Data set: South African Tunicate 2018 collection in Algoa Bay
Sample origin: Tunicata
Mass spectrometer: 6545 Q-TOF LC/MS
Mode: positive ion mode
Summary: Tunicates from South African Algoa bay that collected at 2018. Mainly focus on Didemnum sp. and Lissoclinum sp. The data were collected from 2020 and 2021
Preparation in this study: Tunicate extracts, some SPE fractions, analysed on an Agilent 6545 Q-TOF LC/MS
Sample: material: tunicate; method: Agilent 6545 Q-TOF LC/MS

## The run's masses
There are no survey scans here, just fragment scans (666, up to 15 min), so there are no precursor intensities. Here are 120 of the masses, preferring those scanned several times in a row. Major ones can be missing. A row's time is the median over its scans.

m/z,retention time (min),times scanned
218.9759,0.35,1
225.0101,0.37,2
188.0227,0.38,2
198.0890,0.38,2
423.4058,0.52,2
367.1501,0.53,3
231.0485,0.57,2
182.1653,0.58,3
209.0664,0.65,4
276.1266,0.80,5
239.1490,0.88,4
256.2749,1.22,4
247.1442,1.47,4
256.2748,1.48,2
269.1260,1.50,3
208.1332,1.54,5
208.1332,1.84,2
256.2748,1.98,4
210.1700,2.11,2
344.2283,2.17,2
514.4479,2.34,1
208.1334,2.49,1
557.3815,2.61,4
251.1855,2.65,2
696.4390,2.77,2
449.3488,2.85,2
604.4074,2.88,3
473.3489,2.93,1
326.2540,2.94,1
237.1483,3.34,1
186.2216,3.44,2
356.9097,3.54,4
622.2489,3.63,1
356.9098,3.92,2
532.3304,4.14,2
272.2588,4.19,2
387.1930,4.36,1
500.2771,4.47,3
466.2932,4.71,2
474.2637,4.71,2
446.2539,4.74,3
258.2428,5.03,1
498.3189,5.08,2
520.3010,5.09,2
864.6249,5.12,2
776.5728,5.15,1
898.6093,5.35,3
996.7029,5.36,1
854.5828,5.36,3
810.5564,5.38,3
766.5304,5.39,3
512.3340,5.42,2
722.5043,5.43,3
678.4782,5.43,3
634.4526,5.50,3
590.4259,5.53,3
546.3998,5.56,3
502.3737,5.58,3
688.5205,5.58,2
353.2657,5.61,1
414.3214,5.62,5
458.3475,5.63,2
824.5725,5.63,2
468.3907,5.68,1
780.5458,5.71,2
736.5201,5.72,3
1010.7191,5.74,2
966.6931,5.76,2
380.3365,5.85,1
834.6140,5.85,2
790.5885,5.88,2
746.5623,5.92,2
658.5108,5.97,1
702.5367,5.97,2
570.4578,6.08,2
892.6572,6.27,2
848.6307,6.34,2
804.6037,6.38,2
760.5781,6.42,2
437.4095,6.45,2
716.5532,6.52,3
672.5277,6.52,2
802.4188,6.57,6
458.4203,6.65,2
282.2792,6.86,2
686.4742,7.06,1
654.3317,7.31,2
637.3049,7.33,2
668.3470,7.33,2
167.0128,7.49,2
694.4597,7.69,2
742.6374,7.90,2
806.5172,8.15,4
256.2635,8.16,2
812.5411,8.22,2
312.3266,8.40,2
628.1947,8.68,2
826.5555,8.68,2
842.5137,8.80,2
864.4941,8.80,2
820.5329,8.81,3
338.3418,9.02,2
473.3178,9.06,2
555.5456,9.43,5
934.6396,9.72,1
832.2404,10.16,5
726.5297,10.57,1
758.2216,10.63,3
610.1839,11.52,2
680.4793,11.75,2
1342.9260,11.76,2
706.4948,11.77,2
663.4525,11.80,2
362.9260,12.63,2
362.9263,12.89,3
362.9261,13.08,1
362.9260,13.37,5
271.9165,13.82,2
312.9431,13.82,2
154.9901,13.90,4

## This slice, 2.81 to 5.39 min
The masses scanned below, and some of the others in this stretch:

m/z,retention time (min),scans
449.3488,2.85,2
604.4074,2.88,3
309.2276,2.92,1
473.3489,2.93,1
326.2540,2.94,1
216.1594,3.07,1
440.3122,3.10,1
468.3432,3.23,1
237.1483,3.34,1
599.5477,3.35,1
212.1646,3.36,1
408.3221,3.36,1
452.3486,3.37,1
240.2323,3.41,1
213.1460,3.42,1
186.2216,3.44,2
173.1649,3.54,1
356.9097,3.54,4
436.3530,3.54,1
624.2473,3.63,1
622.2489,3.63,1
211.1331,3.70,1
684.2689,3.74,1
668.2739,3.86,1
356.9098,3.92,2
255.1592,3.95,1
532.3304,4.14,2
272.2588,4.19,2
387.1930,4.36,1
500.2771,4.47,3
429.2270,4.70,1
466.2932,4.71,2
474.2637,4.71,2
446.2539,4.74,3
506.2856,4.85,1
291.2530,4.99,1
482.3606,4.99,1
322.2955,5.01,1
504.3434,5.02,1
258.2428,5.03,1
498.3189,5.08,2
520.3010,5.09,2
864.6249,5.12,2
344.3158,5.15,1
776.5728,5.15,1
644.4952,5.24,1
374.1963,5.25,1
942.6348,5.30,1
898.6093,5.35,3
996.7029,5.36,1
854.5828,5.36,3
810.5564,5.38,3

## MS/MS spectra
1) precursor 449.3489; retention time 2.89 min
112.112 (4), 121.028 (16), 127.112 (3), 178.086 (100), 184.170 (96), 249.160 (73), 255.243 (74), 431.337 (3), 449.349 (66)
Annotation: C25H45N4O3+; most likely C25H44N4O3 as [M+H]+. No structure assigned. Class: Benzene and substituted derivatives.
Structure candidates for C25H44N4O3 [M+H]+, most likely first:
- CCCCCCCC(=O)NCCCNCCCCNCCCNC(=O)c1ccc(O)cc1 (in silico): 0.23
- none of these: 0.77
Peak assignments:
- m/z 112.112 C7H14N+
- m/z 121.028 C7H5O2+
- m/z 178.086 C10H12NO2+
- m/z 184.170 C11H22NO+
- m/z 249.160 C14H21N2O2+
- m/z 255.243 C15H31N2O+
- m/z 449.349 C25H45N4O3+ (precursor)

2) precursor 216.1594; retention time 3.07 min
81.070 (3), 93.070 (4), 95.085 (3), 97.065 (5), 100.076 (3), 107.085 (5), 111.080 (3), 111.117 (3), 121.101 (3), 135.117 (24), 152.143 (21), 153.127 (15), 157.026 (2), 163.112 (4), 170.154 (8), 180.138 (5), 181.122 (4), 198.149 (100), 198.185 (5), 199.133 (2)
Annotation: C11H22NO3+; most likely C11H21NO3 as [M+H]+. No structure assigned.
Structure candidates for C11H21NO3 [M+H]+, most likely first:
- 11-amino-11-oxoundecanoic acid, NC(=O)CCCCCCCCCC(=O)O (in silico): 0.19
- 11-amino-2-oxoundecanoic acid, NCCCCCCCCCC(=O)C(=O)O: 0.03
- none of these: 0.78
Peak assignments:
- m/z 93.070 C7H9+
- m/z 97.065 C6H9O+
- m/z 107.085 C8H11+
- m/z 135.117 C10H15+
- m/z 152.143 C10H18N+ loss of CH2O2 + H2O
- m/z 153.127 C10H17O+ loss of CH5NO2
- m/z 163.112 C11H15O+ loss of 2 H2O + NH3
- m/z 170.154 C10H20NO+ loss of CH2O2
- m/z 180.138 C11H18NO+ loss of 2 H2O
- m/z 198.149 C11H20NO2+ loss of H2O

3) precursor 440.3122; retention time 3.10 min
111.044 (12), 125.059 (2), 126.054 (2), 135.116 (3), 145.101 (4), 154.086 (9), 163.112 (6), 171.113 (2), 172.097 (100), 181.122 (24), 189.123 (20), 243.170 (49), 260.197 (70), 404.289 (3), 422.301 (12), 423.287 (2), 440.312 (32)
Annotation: C23H42N3O5+; most likely C23H41N3O5 as [M+H]+. No structure assigned.
Peak assignments:
- m/z 111.044 C6H7O2+
- m/z 154.086 C8H12NO2+
- m/z 163.112 C11H15O+
- m/z 172.097 C8H14NO3+
- m/z 181.122 C11H17O2+
- m/z 189.123 C8H17N2O3+
- m/z 243.170 C12H23N2O3+
- m/z 260.197 C12H26N3O3+
- m/z 422.301 C23H40N3O4+ loss of H2O
- m/z 440.312 C23H42N3O5+ (precursor)

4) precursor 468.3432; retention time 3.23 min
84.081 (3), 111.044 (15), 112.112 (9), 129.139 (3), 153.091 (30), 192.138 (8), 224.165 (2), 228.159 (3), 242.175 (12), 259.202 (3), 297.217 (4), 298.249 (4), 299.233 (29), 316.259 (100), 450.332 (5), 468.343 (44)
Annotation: C25H46N3O5+; most likely C25H45N3O5 as [M+H]+. No structure assigned.
Peak assignments:
- m/z 111.044 C6H7O2+
- m/z 112.112 C7H14N+
- m/z 153.091 C9H13O2+
- m/z 192.138 C12H18NO+
- m/z 242.175 C13H24NO3+
- m/z 299.233 C16H31N2O3+
- m/z 316.259 C16H34N3O3+
- m/z 450.332 C25H44N3O4+ loss of H2O
- m/z 468.343 C25H46N3O5+ (precursor)

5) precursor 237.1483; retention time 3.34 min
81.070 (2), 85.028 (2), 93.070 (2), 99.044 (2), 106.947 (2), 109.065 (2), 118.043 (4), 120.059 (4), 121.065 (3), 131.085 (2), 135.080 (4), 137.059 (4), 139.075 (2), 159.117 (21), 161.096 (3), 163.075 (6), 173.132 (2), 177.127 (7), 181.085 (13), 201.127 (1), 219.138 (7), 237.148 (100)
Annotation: Ion formula C14H21O3+; adduct and structure open.
Peak assignments:
- m/z 81.070 C6H9+
- m/z 85.028 C4H5O2+
- m/z 93.070 C7H9+
- m/z 99.044 C5H7O2+
- m/z 109.065 C7H9O+
- m/z 121.065 C8H9O+
- m/z 131.085 C10H11+
- m/z 135.080 C9H11O+
- m/z 137.059 C8H9O2+
- m/z 139.075 C8H11O2+ loss of C6H10O
- m/z 159.117 C12H15+ loss of C2H6O3
- m/z 161.096 C11H13O+ loss of C3H8O2
- m/z 163.075 C10H11O2+ loss of C4H10O
- m/z 173.132 C13H17+ loss of CH2O2 + H2O
- m/z 177.127 C12H17O+ loss of C2H4O2
- m/z 181.085 C10H13O3+ loss of C4H8
- m/z 201.127 C14H17O+ loss of 2 H2O
- m/z 219.138 C14H19O2+ loss of H2O
- m/z 237.148 C14H21O3+ (precursor)

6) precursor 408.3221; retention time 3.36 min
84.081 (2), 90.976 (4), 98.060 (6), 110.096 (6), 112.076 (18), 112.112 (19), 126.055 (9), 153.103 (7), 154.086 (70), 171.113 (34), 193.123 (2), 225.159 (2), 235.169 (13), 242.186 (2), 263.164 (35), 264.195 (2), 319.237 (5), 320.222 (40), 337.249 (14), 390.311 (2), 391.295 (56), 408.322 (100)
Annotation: C23H42N3O3+; most likely C23H41N3O3 as [M+H]+. No structure assigned.
Peak assignments:
- m/z 98.060 C5H8NO+
- m/z 110.096 C7H12N+
- m/z 112.076 C6H10NO+
- m/z 112.112 C7H14N+
- m/z 126.055 C6H8NO2+
- m/z 153.103 C8H13N2O+
- m/z 154.086 C8H12NO2+
- m/z 171.113 C8H15N2O2+
- m/z 235.169 C15H23O2+
- m/z 263.164 C16H23O3+
- m/z 319.237 C19H31N2O2+ loss of C4H11NO
- m/z 320.222 C19H30NO3+ loss of C4H12N2
- m/z 337.249 C19H33N2O3+ loss of C4H9N
- m/z 391.295 C23H39N2O3+ loss of NH3
- m/z 408.322 C23H42N3O3+ (precursor)

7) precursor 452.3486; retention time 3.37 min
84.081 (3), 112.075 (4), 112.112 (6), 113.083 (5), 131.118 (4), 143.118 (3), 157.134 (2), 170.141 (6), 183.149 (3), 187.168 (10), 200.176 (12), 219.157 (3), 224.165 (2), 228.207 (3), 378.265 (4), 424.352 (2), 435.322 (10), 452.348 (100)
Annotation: Best ion formula, uncertain: C25H46N3O4+.
Peak assignments:
- m/z 84.081 C5H10N+
- m/z 112.075 C6H10NO+
- m/z 112.112 C7H14N+
- m/z 131.118 C6H15N2O+
- m/z 143.118 C7H15N2O+
- m/z 157.134 C8H17N2O+
- m/z 183.149 C10H19N2O+
- m/z 200.176 C10H22N3O+
- m/z 224.165 C13H22NO2+
- m/z 228.207 C12H26N3O+
- m/z 378.265 C22H36NO4+ loss of C3H10N2
- m/z 424.352 C24H46N3O3+ loss of CO
- m/z 435.322 C25H43N2O4+ loss of NH3
- m/z 452.348 C25H46N3O4+ (precursor)

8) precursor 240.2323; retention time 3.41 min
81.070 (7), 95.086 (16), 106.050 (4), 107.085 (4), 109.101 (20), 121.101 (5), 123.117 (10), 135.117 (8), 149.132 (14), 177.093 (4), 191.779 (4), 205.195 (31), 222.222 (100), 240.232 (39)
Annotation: Ion formula C15H30NO+; adduct and structure open.
Peak assignments:
- m/z 81.070 C6H9+
- m/z 95.086 C7H11+
- m/z 109.101 C8H13+
- m/z 121.101 C9H13+
- m/z 123.117 C9H15+
- m/z 205.195 C15H25+ loss of H2O + NH3
- m/z 222.222 C15H28N+ loss of H2O
- m/z 240.232 C15H30NO+ (precursor)

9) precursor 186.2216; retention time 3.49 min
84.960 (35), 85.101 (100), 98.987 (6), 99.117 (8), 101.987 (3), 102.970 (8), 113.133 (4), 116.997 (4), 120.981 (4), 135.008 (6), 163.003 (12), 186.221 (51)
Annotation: Ion formula C12H28N+; adduct and structure open. Class: Organonitrogen compounds.
Peak assignments:
- m/z 85.101 C6H13+
- m/z 99.117 C7H15+ loss of C5H13N
- m/z 186.221 C12H28N+ (precursor)

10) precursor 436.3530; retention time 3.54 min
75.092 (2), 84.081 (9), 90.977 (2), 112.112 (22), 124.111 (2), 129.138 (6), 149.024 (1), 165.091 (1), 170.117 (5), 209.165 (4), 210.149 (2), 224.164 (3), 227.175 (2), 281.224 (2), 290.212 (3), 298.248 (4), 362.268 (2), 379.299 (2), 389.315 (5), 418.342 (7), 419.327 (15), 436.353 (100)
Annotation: C25H46N3O3+; most likely C25H45N3O3 as [M+H]+. No structure assigned.
Peak assignments:
- m/z 75.092 C3H11N2+
- m/z 84.081 C5H10N+
- m/z 112.112 C7H14N+
- m/z 124.111 C8H14N+
- m/z 129.138 C7H17N2+
- m/z 149.024 C8H5O3+
- m/z 165.091 C10H13O2+
- m/z 170.117 C9H16NO2+
- m/z 209.165 C12H21N2O+
- m/z 210.149 C12H20NO2+
- m/z 224.164 C13H22NO2+
- m/z 227.175 C12H23N2O2+
- m/z 281.224 C16H29N2O2+
- m/z 290.212 C18H28NO2+
- m/z 298.248 C16H32N3O2+
- m/z 362.268 C22H36NO3+ loss of C3H10N2
- m/z 389.315 C24H41N2O2+ loss of CH5NO
- m/z 418.342 C25H44N3O2+ loss of H2O
- m/z 419.327 C25H43N2O3+ loss of NH3
- m/z 436.353 C25H46N3O3+ (precursor)

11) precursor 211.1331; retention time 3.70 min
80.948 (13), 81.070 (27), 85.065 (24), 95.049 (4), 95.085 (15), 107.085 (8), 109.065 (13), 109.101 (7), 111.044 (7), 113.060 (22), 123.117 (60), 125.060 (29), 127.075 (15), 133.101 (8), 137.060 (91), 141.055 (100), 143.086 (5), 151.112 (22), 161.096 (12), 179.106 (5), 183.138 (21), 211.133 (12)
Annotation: Best ion formula, uncertain: C12H19O3+. The call may need more than this one scan.
Peak assignments:
- m/z 81.070 C6H9+
- m/z 85.065 C5H9O+
- m/z 95.049 C6H7O+
- m/z 95.085 C7H11+
- m/z 107.085 C8H11+
- m/z 109.065 C7H9O+
- m/z 109.101 C8H13+
- m/z 111.044 C6H7O2+
- m/z 113.060 C6H9O2+ loss of C6H10O
- m/z 123.117 C9H15+ loss of C3H4O3
- m/z 125.060 C7H9O2+ loss of C5H10O
- m/z 127.075 C7H11O2+ loss of C5H8O
- m/z 133.101 C10H13+ loss of C2H6O3
- m/z 137.060 C8H9O2+ loss of C4H10O
- m/z 141.055 C7H9O3+ loss of C5H10
- m/z 143.086 C11H11+
- m/z 151.112 C10H15O+ loss of C2H4O2
- m/z 161.096 C11H13O+
- m/z 179.106 C11H15O2+ loss of CH4O
- m/z 183.138 C11H19O2+ loss of CO
- m/z 211.133 C12H19O3+ (precursor)

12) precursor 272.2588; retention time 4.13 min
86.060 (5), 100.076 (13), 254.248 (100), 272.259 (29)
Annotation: C16H34NO2+; most likely C16H33NO2 as [M+H]+. No structure assigned.
Structure candidates for C16H33NO2 [M+H]+, most likely first:
- CCCCCCCCCCCCN1CCOC(O)C1 (in silico): 0.11
- none of these: 0.89
Peak assignments:
- m/z 86.060 C4H8NO+
- m/z 100.076 C5H10NO+
- m/z 254.248 C16H32NO+ loss of H2O
- m/z 272.259 C16H34NO2+ (precursor)

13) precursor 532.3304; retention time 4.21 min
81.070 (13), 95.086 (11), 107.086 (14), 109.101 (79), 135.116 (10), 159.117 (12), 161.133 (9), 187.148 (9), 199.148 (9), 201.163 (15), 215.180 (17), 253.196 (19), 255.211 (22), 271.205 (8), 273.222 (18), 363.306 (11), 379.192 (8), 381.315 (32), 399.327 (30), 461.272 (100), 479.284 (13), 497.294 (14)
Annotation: C27H50NO7S+; most likely C27H46O7S as [M+NH4]+. No structure assigned. Class: Steroids and steroid derivatives.
Peak assignments:
- m/z 81.070 C6H9+
- m/z 95.086 C7H11+
- m/z 107.086 C8H11+
- m/z 109.101 C8H13+
- m/z 135.116 C10H15+
- m/z 159.117 C12H15+
- m/z 161.133 C12H17+
- m/z 187.148 C14H19+
- m/z 199.148 C15H19+
- m/z 201.163 C15H21+
- m/z 215.180 C16H23+
- m/z 253.196 C19H25+
- m/z 255.211 C19H27+
- m/z 271.205 C19H27O+
- m/z 273.222 C19H29O+
- m/z 399.327 C24H47O2S+
- m/z 461.272 C27H41O4S+
- m/z 479.284 C27H43O5S+ loss of 2 H2O + NH3
- m/z 497.294 C27H45O6S+ loss of H2O + NH3

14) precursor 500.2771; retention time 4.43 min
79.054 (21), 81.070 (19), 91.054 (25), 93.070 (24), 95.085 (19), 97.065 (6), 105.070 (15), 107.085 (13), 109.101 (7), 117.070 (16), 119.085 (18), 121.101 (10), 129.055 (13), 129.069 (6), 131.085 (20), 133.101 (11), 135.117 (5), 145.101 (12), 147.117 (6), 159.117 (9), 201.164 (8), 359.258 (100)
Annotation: Level 3: LPE 20:5 | C25H42NO7P | [M+H]+. The chain is known only by its carbons and double bonds.
Peak assignments:
- m/z 79.054 C6H7+
- m/z 81.070 C6H9+
- m/z 91.054 C7H7+
- m/z 93.070 C7H9+
- m/z 95.085 C7H11+
- m/z 97.065 C6H9O+
- m/z 105.070 C8H9+
- m/z 107.085 C8H11+
- m/z 109.101 C8H13+
- m/z 117.070 C9H9+
- m/z 119.085 C9H11+
- m/z 121.101 C9H13+
- m/z 129.055 C6H9O3+
- m/z 129.069 C10H9+
- m/z 131.085 C10H11+
- m/z 133.101 C10H13+
- m/z 135.117 C10H15+
- m/z 145.101 C11H13+
- m/z 147.117 C11H15+
- m/z 159.117 C12H15+
- m/z 201.164 C15H21+
- m/z 359.258 C23H35O3+

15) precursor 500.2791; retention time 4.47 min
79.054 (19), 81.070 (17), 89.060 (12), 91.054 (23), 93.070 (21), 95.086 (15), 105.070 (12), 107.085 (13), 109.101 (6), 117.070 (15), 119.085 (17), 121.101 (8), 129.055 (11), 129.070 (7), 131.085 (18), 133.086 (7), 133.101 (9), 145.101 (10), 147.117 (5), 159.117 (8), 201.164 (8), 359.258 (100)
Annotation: Fragments are those of a lysophosphatidylethanolamine. Mass fits LPE 20:5, C25H42NO7P, as [M+H]+. The chain is known only by its carbons and double bonds.
Peak assignments:
- m/z 79.054 C6H7+
- m/z 81.070 C6H9+
- m/z 91.054 C7H7+
- m/z 93.070 C7H9+
- m/z 95.086 C7H11+
- m/z 105.070 C8H9+
- m/z 107.085 C8H11+
- m/z 109.101 C8H13+
- m/z 117.070 C9H9+
- m/z 119.085 C9H11+
- m/z 121.101 C9H13+
- m/z 129.055 C6H9O3+
- m/z 129.070 C10H9+
- m/z 131.085 C10H11+
- m/z 133.101 C10H13+
- m/z 145.101 C11H13+
- m/z 147.117 C11H15+
- m/z 159.117 C12H15+
- m/z 201.164 C15H21+
- m/z 359.258 C23H35O3+

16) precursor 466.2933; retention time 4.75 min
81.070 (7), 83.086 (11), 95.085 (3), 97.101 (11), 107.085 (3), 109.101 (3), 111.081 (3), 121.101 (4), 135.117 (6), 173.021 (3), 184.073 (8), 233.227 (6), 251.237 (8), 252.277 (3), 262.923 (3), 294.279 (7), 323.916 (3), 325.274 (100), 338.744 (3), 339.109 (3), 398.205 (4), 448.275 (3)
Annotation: Ion formula C22H45NO7P+; adduct and structure open. Class: Glycerophospholipids.
Peak assignments:
- m/z 81.070 C6H9+
- m/z 83.086 C6H11+
- m/z 97.101 C7H13+
- m/z 135.117 C10H15+
- m/z 184.073 C5H15NO4P+
- m/z 233.227 C17H29+
- m/z 251.237 C17H31O+
- m/z 294.279 C19H36NO+
- m/z 325.274 C20H37O3+

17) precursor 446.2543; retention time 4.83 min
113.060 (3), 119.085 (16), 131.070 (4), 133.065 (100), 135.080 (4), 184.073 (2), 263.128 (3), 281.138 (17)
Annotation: C25H36NO6+; most likely C25H32O6 as [M+NH4]+. No structure assigned.
Structure candidates for C25H32O6 [M+NH4]+, most likely first:
- Cc1ccc(C2OC3COC(c4ccc(C(C)C)cc4)OC3C(C(O)CO)O2)cc1C: 0.18
- Cc1ccc(C2OCC3OC(c4ccc(C(C)C)cc4)OC(C(O)CO)C3O2)cc1C: 0.10
- Cc1ccc(C2OC(C(O)CO)C3OC(c4ccc(C)c(C)c4)OC(C)C3O2)cc1C: 0.05
- none of these: 0.67
Peak assignments:
- m/z 119.085 C9H11+
- m/z 133.065 C9H9O+
- m/z 281.138 C15H21O5+

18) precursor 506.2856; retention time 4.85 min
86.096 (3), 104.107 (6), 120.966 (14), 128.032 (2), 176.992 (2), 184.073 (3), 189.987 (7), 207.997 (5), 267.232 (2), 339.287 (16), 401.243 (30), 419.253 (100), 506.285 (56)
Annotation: Likely the lipid LPS O-16:0 (C22H46NO8P, [M+Na]+).
Peak assignments:
- m/z 104.107 C5H14NO+
- m/z 189.987 C3H6NNaO5P+
- m/z 207.997 C3H8NNaO6P+
- m/z 506.285 C22H46NNaO8P+ (precursor)

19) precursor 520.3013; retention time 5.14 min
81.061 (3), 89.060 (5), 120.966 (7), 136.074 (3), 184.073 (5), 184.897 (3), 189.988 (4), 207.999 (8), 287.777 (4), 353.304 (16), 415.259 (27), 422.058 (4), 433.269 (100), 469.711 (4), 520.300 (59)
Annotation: Likely the lipid LPS O-17:0 (C23H48NO8P, [M+Na]+).
Peak assignments:
- m/z 89.060 C4H9O2+
- m/z 207.999 C3H8NNaO6P+
- m/z 520.300 C23H48NNaO8P+ (precursor)

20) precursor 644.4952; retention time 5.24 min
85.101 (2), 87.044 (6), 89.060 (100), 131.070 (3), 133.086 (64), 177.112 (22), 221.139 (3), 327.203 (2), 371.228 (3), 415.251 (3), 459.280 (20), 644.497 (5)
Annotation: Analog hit: Polidocanol | CCCCCCCCCCCCOCCOCCOCCOCCOCCOCCOCCOCCOCCO | [M+NH4]+ | delta +44.0262 | +C2H4O. So [M+NH4]+ of C32H66O11. The link is tentative.
Peak assignments:
- m/z 85.101 C6H13+
- m/z 87.044 C4H7O2+
- m/z 89.060 C4H9O2+
- m/z 131.070 C6H11O3+
- m/z 133.086 C6H13O3+
- m/z 177.112 C8H17O4+
- m/z 221.139 C10H21O5+
- m/z 327.203 C14H31O8+
- m/z 371.228 C16H35O9+
- m/z 415.251 C18H39O10+
- m/z 459.280 C20H43O11+
- m/z 644.497 C32H70NO11+ (precursor)

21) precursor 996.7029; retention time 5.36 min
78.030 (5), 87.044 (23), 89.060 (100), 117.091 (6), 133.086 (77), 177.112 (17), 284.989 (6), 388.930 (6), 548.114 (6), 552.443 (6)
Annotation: C48H102NO19+; most likely C48H98O19 as [M+NH4]+. No structure assigned.
Structure candidates for C48H98O19 [M+NH4]+, most likely first:
- CCCCCCCCCCCCOCCOCCOCCOCCOCCOCCOCCOCCOCCOCCOCCOCCOCCOCCOCCOCCOCCOCCO: 0.46
- none of these: 0.54
Peak assignments:
- m/z 87.044 C4H7O2+
- m/z 89.060 C4H9O2+
- m/z 117.091 C6H13O2+
- m/z 133.086 C6H13O3+
- m/z 177.112 C8H17O4+
- m/z 552.443 C29H62NO8+

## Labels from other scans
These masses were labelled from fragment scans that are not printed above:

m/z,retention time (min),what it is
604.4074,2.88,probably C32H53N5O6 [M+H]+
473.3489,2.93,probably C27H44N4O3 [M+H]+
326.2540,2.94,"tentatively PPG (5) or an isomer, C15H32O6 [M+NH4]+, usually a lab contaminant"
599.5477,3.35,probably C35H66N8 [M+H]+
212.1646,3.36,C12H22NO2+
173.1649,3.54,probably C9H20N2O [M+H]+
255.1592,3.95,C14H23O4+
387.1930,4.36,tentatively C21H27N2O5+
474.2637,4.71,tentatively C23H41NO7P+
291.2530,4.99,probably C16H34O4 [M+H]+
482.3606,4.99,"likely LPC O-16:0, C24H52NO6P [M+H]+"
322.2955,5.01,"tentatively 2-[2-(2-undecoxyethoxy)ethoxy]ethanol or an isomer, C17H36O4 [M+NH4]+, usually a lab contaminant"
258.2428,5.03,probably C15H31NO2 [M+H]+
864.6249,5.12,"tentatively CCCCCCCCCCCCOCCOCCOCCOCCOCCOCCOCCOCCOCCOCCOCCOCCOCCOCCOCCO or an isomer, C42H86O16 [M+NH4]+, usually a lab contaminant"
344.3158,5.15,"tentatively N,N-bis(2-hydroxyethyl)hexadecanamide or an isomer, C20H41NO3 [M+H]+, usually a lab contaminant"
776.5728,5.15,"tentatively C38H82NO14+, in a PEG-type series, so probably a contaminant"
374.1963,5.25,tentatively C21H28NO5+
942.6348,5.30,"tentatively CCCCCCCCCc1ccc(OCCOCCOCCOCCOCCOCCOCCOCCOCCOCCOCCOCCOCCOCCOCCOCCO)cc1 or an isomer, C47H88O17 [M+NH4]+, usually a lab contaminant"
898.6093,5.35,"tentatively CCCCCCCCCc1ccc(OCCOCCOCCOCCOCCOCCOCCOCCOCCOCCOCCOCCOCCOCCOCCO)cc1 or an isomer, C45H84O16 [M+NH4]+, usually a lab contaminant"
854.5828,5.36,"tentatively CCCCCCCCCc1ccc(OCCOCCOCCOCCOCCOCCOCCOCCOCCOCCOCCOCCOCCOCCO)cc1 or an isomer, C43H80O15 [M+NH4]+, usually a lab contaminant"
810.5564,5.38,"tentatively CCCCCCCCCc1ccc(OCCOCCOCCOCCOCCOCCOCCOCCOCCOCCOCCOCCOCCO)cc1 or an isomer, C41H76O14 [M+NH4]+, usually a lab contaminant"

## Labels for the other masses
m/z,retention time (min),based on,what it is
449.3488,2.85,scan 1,probably C25H44N4O3 [M+H]+
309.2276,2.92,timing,"probably [M+H]+ of the molecule that gives 326.2540 (tentatively PPG (5) or an isomer), usually a lab contaminant"
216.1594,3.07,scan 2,probably C11H21NO3 [M+H]+
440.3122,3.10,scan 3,probably C23H41N3O5 [M+H]+
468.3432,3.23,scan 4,probably C25H45N3O5 [M+H]+
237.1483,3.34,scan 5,C14H21O3+
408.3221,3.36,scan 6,probably C23H41N3O3 [M+H]+
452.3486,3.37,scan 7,tentatively C25H46N3O4+
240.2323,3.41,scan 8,C15H30NO+
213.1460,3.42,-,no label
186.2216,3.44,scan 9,C12H28N+
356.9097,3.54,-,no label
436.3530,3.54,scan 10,probably C25H45N3O3 [M+H]+
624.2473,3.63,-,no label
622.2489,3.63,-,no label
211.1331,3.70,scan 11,tentatively C12H19O3+
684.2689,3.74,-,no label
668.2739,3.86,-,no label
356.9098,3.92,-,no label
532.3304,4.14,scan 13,probably C27H46O7S [M+NH4]+
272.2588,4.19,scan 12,probably C16H33NO2 [M+H]+
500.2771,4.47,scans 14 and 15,"LPE 20:5, C25H42NO7P [M+H]+"
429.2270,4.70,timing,probably [M+H]+ of the molecule that gives 446.2539 (C25H32O6)
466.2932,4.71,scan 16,C22H45NO7P+
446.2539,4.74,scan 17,probably C25H32O6 [M+NH4]+
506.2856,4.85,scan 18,"likely LPS O-16:0, C22H46NO8P [M+Na]+"
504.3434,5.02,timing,probably [M+Na]+ of the molecule that gives 482.3606 (likely LPC O-16:0)
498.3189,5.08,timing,probably [M+H]+ of the molecule that gives 520.3010 (likely LPS O-17:0)
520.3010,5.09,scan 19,"likely LPS O-17:0, C23H48NO8P [M+Na]+"
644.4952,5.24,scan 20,"probably C32H66O11 [M+NH4]+, in a PEG-type series, so probably a contaminant"
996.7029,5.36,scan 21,"probably C48H98O19 [M+NH4]+, in a PEG-type series, so probably a contaminant"

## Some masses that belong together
- At 2.94 min, 2 masses probably come from one molecule, tentatively PPG (5) or an isomer (C15H32O6), usually a lab contaminant: 326.2540 [M+NH4]+ and 309.2276 [M+H]+.
- At 4.74 min, 2 masses probably come from one molecule, C25H32O6: 446.2539 [M+NH4]+ and 429.2270 [M+H]+.
- At 4.99 min, 2 masses probably come from one molecule, likely LPC O-16:0 (C24H52NO6P): 482.3606 [M+H]+ and 504.3434 [M+Na]+.
- At 5.09 min, 2 masses probably come from one molecule, likely LPS O-17:0 (C23H48NO8P): 520.3010 [M+Na]+ and 498.3189 [M+H]+.